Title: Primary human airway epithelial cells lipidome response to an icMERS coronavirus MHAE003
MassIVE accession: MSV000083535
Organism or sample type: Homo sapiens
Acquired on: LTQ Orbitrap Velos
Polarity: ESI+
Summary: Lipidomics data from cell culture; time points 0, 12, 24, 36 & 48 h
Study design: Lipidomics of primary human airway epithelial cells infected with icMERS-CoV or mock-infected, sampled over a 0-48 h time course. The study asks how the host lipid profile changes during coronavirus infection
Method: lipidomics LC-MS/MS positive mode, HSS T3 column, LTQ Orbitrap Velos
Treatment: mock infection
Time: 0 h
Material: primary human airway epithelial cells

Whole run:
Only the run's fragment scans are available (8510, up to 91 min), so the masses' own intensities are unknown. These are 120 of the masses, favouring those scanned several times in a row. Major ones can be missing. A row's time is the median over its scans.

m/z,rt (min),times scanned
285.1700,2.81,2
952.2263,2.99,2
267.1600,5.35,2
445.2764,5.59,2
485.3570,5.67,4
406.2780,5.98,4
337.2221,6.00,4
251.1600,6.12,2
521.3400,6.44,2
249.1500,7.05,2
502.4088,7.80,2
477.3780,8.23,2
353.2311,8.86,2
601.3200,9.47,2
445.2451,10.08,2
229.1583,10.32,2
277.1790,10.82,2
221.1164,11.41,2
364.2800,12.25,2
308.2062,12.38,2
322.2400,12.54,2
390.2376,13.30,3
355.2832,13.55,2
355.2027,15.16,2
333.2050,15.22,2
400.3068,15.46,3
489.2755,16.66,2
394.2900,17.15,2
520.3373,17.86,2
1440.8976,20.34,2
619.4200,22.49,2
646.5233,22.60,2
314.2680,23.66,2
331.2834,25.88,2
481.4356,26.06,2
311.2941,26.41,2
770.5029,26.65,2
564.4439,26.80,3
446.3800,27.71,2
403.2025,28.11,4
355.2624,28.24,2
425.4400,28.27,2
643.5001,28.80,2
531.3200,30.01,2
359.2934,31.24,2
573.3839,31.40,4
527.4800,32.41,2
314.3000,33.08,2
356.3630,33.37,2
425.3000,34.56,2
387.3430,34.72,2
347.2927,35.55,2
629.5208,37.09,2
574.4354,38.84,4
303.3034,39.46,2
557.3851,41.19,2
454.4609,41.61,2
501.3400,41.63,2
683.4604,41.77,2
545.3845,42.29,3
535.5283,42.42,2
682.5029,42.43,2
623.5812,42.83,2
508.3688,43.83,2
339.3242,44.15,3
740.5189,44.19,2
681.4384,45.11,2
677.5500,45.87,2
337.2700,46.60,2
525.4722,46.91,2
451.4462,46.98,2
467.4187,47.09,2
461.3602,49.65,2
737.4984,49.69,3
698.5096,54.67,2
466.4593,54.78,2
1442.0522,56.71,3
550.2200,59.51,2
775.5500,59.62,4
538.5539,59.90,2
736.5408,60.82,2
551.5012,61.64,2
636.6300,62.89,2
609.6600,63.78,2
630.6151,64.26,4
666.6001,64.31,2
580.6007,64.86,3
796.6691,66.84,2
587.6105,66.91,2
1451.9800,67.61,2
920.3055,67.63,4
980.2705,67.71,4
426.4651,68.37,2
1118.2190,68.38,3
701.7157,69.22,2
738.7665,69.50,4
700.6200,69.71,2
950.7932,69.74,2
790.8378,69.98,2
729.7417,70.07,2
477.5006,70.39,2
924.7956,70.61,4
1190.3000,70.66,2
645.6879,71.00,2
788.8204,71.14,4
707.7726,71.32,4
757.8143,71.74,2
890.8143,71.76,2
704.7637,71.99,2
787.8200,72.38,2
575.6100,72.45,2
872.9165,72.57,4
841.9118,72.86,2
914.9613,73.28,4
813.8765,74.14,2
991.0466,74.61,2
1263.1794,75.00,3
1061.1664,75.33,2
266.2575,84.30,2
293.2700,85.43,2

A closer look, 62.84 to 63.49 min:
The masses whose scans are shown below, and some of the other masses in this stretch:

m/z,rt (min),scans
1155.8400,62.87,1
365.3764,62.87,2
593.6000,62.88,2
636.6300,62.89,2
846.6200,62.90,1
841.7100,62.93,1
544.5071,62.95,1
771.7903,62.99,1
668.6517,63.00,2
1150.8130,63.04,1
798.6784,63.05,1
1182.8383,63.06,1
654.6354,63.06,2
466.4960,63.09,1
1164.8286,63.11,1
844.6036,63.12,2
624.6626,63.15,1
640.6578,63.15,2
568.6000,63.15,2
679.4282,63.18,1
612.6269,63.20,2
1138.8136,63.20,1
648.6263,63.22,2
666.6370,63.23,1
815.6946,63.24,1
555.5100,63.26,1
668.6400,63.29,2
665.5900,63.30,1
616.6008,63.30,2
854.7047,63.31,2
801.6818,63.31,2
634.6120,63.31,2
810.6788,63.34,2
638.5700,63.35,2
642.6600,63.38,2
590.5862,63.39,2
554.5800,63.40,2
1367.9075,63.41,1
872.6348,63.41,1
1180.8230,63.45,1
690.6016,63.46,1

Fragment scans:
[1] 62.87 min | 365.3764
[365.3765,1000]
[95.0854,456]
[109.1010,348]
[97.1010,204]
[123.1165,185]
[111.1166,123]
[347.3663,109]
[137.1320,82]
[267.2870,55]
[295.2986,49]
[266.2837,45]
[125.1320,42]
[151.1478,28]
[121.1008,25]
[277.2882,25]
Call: Composition C25H49O+; not identified further.
Peaks:
  95.0854: C7H11+
  97.1010: C7H13+
  109.1010: C8H13+
  111.1166: C8H15+
  121.1008: C9H13+
  123.1165: C9H15+
  125.1320: C9H17+
  137.1320: C10H17+
  151.1478: C11H19+
  277.2882: C20H37+ (C5H12O lost)
  295.2986: C20H39O+ (C5H10 lost)
  347.3663: C25H47+ (H2O lost)
  365.3765: C25H49O+ (precursor)

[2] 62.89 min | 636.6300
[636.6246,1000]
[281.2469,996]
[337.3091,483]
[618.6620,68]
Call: Composition C41H82NO3+; not identified further.
Peaks:
  281.2469: C18H33O2+
  337.3091: C22H41O2+
  636.6246: C41H82NO3+ (precursor)

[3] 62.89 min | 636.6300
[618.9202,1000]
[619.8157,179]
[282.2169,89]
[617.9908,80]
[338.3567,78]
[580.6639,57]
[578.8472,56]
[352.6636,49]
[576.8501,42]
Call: Composition C41H82NO3+; not identified further. This scan alone may not settle the call.

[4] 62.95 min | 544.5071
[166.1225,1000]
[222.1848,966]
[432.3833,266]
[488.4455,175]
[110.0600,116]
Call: C36H66NO2+; most likely C36H65NO2 as [M+H]+. No structure assigned. Class: Benzene and substituted derivatives.
Ranked candidates for C36H65NO2 [M+H]+:
  CCCCCCCCCCCCCCCCCCCCCC(=O)Nc1cc(C(C)(C)C)cc(C(C)(C)C)c1O (in silico): 0.15
  CCCCCCCCCCCCCCCCCCCCCC(=O)Nc1cc(C(C)(C)C)c(O)c(C(C)(C)C)c1 (in silico): 0.06
  something else: 0.79
Peaks:
  110.0600: C6H8NO+
  166.1225: C10H16NO+
  222.1848: C14H24NO+
  432.3833: C28H50NO2+
  488.4455: C32H58NO2+ (C4H8 lost)

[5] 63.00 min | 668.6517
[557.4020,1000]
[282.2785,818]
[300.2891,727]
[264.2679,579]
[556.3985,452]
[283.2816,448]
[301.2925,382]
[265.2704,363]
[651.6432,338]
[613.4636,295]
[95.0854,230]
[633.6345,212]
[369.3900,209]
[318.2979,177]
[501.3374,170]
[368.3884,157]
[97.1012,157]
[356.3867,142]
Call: Composition C42H86NO4+; not identified further. Some main peaks are unassigned, so the spectrum may be mixed.

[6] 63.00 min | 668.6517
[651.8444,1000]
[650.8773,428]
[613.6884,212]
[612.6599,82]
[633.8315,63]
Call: Composition C42H86NO4+; not identified further. This scan alone may not settle the call. Some main peaks are unassigned, so the spectrum may be mixed.

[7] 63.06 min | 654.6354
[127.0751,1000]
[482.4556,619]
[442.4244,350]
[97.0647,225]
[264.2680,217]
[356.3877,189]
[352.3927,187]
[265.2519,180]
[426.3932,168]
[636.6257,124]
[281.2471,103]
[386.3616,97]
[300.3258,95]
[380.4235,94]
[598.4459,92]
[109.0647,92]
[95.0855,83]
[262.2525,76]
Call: Tentatively the lipid Cer 41:0;O3 (C41H83NO4, [M+H]+).
Peaks:
  95.0855: C7H11+
  97.0647: C6H9O+
  109.0647: C7H9O+
  127.0751: C7H11O2+
  262.2525: C18H32N+
  264.2680: C18H34N+
  265.2519: C18H33O+
  281.2471: C18H33O2+
  300.3258: C19H42NO+
  352.3927: C24H50N+
  356.3877: C23H50NO+
  380.4235: C26H54N+
  386.3616: C23H48NO3+
  426.3932: C26H52NO3+
  442.4244: C27H56NO3+
  482.4556: C30H60NO3+
  636.6257: C41H82NO3+ (H2O lost)

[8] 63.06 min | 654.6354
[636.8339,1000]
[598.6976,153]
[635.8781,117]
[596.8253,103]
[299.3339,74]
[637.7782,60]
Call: Best ion formula, uncertain: C41H84NO4+. This scan alone may not settle the call. Some main peaks are unassigned, so the spectrum may be mixed.

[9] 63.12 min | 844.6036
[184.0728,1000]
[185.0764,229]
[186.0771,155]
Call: C46H87NO10P+; most likely C46H86NO10P as [M+H]+. No structure assigned. Class: Glycerophospholipids.
Peaks:
  184.0728: C5H15NO4P+

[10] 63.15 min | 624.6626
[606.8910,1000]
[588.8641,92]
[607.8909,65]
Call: Best ion formula, uncertain: C41H86NO2+.

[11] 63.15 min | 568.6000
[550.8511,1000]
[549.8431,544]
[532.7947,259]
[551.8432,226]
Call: Best ion formula, uncertain: C37H78NO2+.

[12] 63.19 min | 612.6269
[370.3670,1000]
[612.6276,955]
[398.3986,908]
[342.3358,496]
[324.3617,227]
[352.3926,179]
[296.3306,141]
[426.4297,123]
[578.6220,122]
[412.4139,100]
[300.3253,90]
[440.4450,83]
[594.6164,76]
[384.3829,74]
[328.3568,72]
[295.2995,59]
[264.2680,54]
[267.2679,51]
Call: Best ion formula, uncertain: C39H82NO3+.
Peaks:
  264.2680: C18H34N+
  267.2679: C18H35O+
  295.2995: C20H39O+
  296.3306: C20H42N+
  300.3253: C19H42NO+
  324.3617: C22H46N+
  328.3568: C21H46NO+
  342.3358: C21H44NO2+
  352.3926: C24H50N+
  370.3670: C23H48NO2+
  384.3829: C24H50NO2+
  398.3986: C25H52NO2+
  412.4139: C26H54NO2+
  426.4297: C27H56NO2+
  440.4450: C28H58NO2+
  594.6164: C39H80NO2+ (H2O lost)
  612.6276: C39H82NO3+ (precursor)

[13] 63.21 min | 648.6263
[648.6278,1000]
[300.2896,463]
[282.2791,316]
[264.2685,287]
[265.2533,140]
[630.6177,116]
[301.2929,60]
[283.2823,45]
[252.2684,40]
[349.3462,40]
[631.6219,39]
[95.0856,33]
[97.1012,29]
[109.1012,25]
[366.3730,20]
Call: Lipid: Cer 18:1;O2/24:1 (C42H81NO3, [M+H]+). Double-bond positions are not determined.
Peaks:
  95.0856: C7H11+
  97.1012: C7H13+
  109.1012: C8H13+
  252.2684: C17H34N+
  264.2685: C18H34N+
  265.2533: C18H33O+
  282.2791: C18H36NO+
  300.2896: C18H38NO2+
  349.3462: C24H45O+
  366.3730: C24H48NO+
  630.6177: C42H80NO2+ (H2O lost)
  648.6278: C42H82NO3+ (precursor)

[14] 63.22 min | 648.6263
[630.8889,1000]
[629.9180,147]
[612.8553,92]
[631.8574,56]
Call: Composition C42H82NO3+; not identified further. This scan alone may not settle the call.

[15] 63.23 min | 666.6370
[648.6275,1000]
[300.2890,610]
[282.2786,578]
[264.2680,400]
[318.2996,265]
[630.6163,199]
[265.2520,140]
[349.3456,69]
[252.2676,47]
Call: C42H84NO4+; most likely C42H83NO4 as [M+H]+. No structure assigned. Class: Sphingolipids.
Peaks:
  252.2676: C17H34N+
  264.2680: C18H34N+
  265.2520: C18H33O+
  282.2786: C18H36NO+
  300.2890: C18H38NO2+
  318.2996: C18H40NO3+
  349.3456: C24H45O+
  630.6163: C42H80NO2+ (2 H2O lost)
  648.6275: C42H82NO3+ (H2O lost)

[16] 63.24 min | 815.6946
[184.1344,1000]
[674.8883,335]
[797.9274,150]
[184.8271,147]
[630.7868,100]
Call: Best ion formula, uncertain: C47H96N2O6P+. This scan alone may not settle the call.

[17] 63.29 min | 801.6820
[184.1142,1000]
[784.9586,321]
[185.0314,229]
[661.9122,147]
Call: Best ion formula, uncertain: C46H94N2O6P+. This scan alone may not settle the call.

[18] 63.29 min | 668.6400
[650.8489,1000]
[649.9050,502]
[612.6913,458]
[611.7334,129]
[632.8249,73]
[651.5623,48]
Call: Best ion formula, uncertain: C42H84NO4+. What was isolated is the M+2 isotope of that ion.

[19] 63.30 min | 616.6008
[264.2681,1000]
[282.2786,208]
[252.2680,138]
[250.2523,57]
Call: Cer 18:1;O2/23:1, C41H79NO3, [M+H-H2O]+; ceramide by its class-specific fragments. Double-bond positions are not determined.
Peaks:
  250.2523: C17H32N+
  252.2680: C17H34N+
  264.2681: C18H34N+
  282.2786: C18H36NO+

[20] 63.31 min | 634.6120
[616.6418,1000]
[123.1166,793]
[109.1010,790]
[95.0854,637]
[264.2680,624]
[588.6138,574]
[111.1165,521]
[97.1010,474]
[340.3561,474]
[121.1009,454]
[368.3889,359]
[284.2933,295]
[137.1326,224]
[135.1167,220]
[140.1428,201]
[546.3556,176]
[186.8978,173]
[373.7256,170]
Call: Best ion formula, uncertain: C41H80NO3+.
Peaks:
  95.0854: C7H11+
  97.1010: C7H13+
  109.1010: C8H13+
  111.1165: C8H15+
  121.1009: C9H13+
  123.1166: C9H15+
  135.1167: C10H15+
  137.1326: C10H17+
  140.1428: C9H18N+
  264.2680: C18H34N+
  284.2933: C18H38NO+
  340.3561: C22H46NO+
  368.3889: C24H50NO+

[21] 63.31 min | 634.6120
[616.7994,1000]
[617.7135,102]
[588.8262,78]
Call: Best ion formula, uncertain: C41H80NO3+. This scan alone may not settle the call.

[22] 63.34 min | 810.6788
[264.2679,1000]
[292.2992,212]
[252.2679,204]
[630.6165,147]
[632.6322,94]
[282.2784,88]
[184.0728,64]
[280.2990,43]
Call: HexCer 18:1;O2/24:1, C48H91NO8, [M+H]+; hexosylceramide by its class-specific fragments.
Peaks:
  252.2679: C17H34N+
  264.2679: C18H34N+
  280.2990: C19H38N+
  282.2784: C18H36NO+
  292.2992: C20H38N+
  630.6165: C42H80NO2+
  632.6322: C42H82NO2+

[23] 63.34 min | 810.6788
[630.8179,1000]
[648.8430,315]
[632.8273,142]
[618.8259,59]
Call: Best ion formula, uncertain: C48H92NO8+. Some main peaks are unassigned, so the spectrum may be mixed.

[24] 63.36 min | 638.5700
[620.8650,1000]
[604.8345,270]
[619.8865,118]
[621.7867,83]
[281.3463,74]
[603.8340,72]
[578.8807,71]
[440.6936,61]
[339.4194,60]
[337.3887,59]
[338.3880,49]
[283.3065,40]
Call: Best ion formula, uncertain: C39H76NO5+. This scan alone may not settle the call.

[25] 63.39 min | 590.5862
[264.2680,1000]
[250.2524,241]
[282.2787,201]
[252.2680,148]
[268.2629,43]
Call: Level 3: Cer 18:1;O2/21:0 | C39H77NO3 | [M+H-H2O]+.
Peaks:
  250.2524: C17H32N+
  252.2680: C17H34N+
  264.2680: C18H34N+
  268.2629: C17H34NO+
  282.2787: C18H36NO+

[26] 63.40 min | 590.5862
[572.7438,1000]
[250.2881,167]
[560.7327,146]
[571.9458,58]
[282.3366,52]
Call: Composition C39H76NO2+; not identified further. This scan alone may not settle the call. Some main peaks are unassigned, so the spectrum may be mixed.

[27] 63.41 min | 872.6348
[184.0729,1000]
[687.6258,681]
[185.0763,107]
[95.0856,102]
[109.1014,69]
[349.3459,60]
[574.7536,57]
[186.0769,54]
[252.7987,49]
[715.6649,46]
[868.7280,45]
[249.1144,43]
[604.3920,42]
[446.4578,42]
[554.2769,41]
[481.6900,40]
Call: phosphatidylserine; PS 42:2; C48H90NO10P; [M+H]+. Sum composition; the individual chains are not resolved.
Peaks:
  95.0856: C7H11+
  109.1014: C8H13+
  349.3459: C24H45O+
  604.3920: C31H59NO8P+
  687.6258: C45H83O4+

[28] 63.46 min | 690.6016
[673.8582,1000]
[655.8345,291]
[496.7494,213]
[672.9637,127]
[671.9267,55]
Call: Composition C43H80NO5+; not identified further. This scan alone may not settle the call. Some main peaks are unassigned, so the spectrum may be mixed.

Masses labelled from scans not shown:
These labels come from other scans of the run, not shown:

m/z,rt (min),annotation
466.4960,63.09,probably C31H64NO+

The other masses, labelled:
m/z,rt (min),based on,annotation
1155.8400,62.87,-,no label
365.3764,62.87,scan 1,C25H49O+
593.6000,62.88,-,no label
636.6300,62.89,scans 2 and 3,C41H82NO3+
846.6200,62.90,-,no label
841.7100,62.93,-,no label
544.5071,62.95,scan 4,probably C36H65NO2 [M+H]+
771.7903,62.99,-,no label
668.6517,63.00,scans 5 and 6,probably C42H86NO4+ (the spectrum may be mixed)
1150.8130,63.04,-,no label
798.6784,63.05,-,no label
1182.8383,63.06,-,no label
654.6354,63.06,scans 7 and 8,"tentatively Cer 41:0;O3, C41H83NO4 [M+H]+"
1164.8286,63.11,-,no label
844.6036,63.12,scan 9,probably C46H86NO10P [M+H]+
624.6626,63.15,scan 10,tentatively C41H86NO2+
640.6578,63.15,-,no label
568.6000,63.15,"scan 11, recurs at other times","tentatively C37H78NO2+ (perhaps background, or a peak's tail)"
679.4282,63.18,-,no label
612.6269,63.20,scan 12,tentatively C39H82NO3+
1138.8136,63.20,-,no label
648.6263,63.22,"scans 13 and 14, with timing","Cer 18:1;O2/24:1, C42H81NO3 [M+H]+, though it may just be [M+H-H2O]+ of the molecule that gives 666.6370 (C42H83NO4)"
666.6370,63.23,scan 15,probably C42H83NO4 [M+H]+
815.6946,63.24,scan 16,tentatively C47H96N2O6P+
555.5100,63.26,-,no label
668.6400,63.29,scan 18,perhaps an isotope peak of C42H84NO4+
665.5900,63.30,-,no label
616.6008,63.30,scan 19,"Cer 18:1;O2/23:1, C41H79NO3 [M+H-H2O]+"
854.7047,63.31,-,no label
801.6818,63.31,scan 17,tentatively C46H94N2O6P+
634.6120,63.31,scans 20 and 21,tentatively C41H80NO3+
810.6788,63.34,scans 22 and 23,"HexCer 18:1;O2/24:1, C48H91NO8 [M+H]+"
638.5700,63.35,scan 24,tentatively C39H76NO5+
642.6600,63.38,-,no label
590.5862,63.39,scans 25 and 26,"Cer 18:1;O2/21:0, C39H77NO3 [M+H-H2O]+"
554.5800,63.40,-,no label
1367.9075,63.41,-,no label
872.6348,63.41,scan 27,"PS 42:2, C48H90NO10P [M+H]+"
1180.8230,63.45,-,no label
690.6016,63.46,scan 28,probably C43H80NO5+ (the spectrum may be mixed)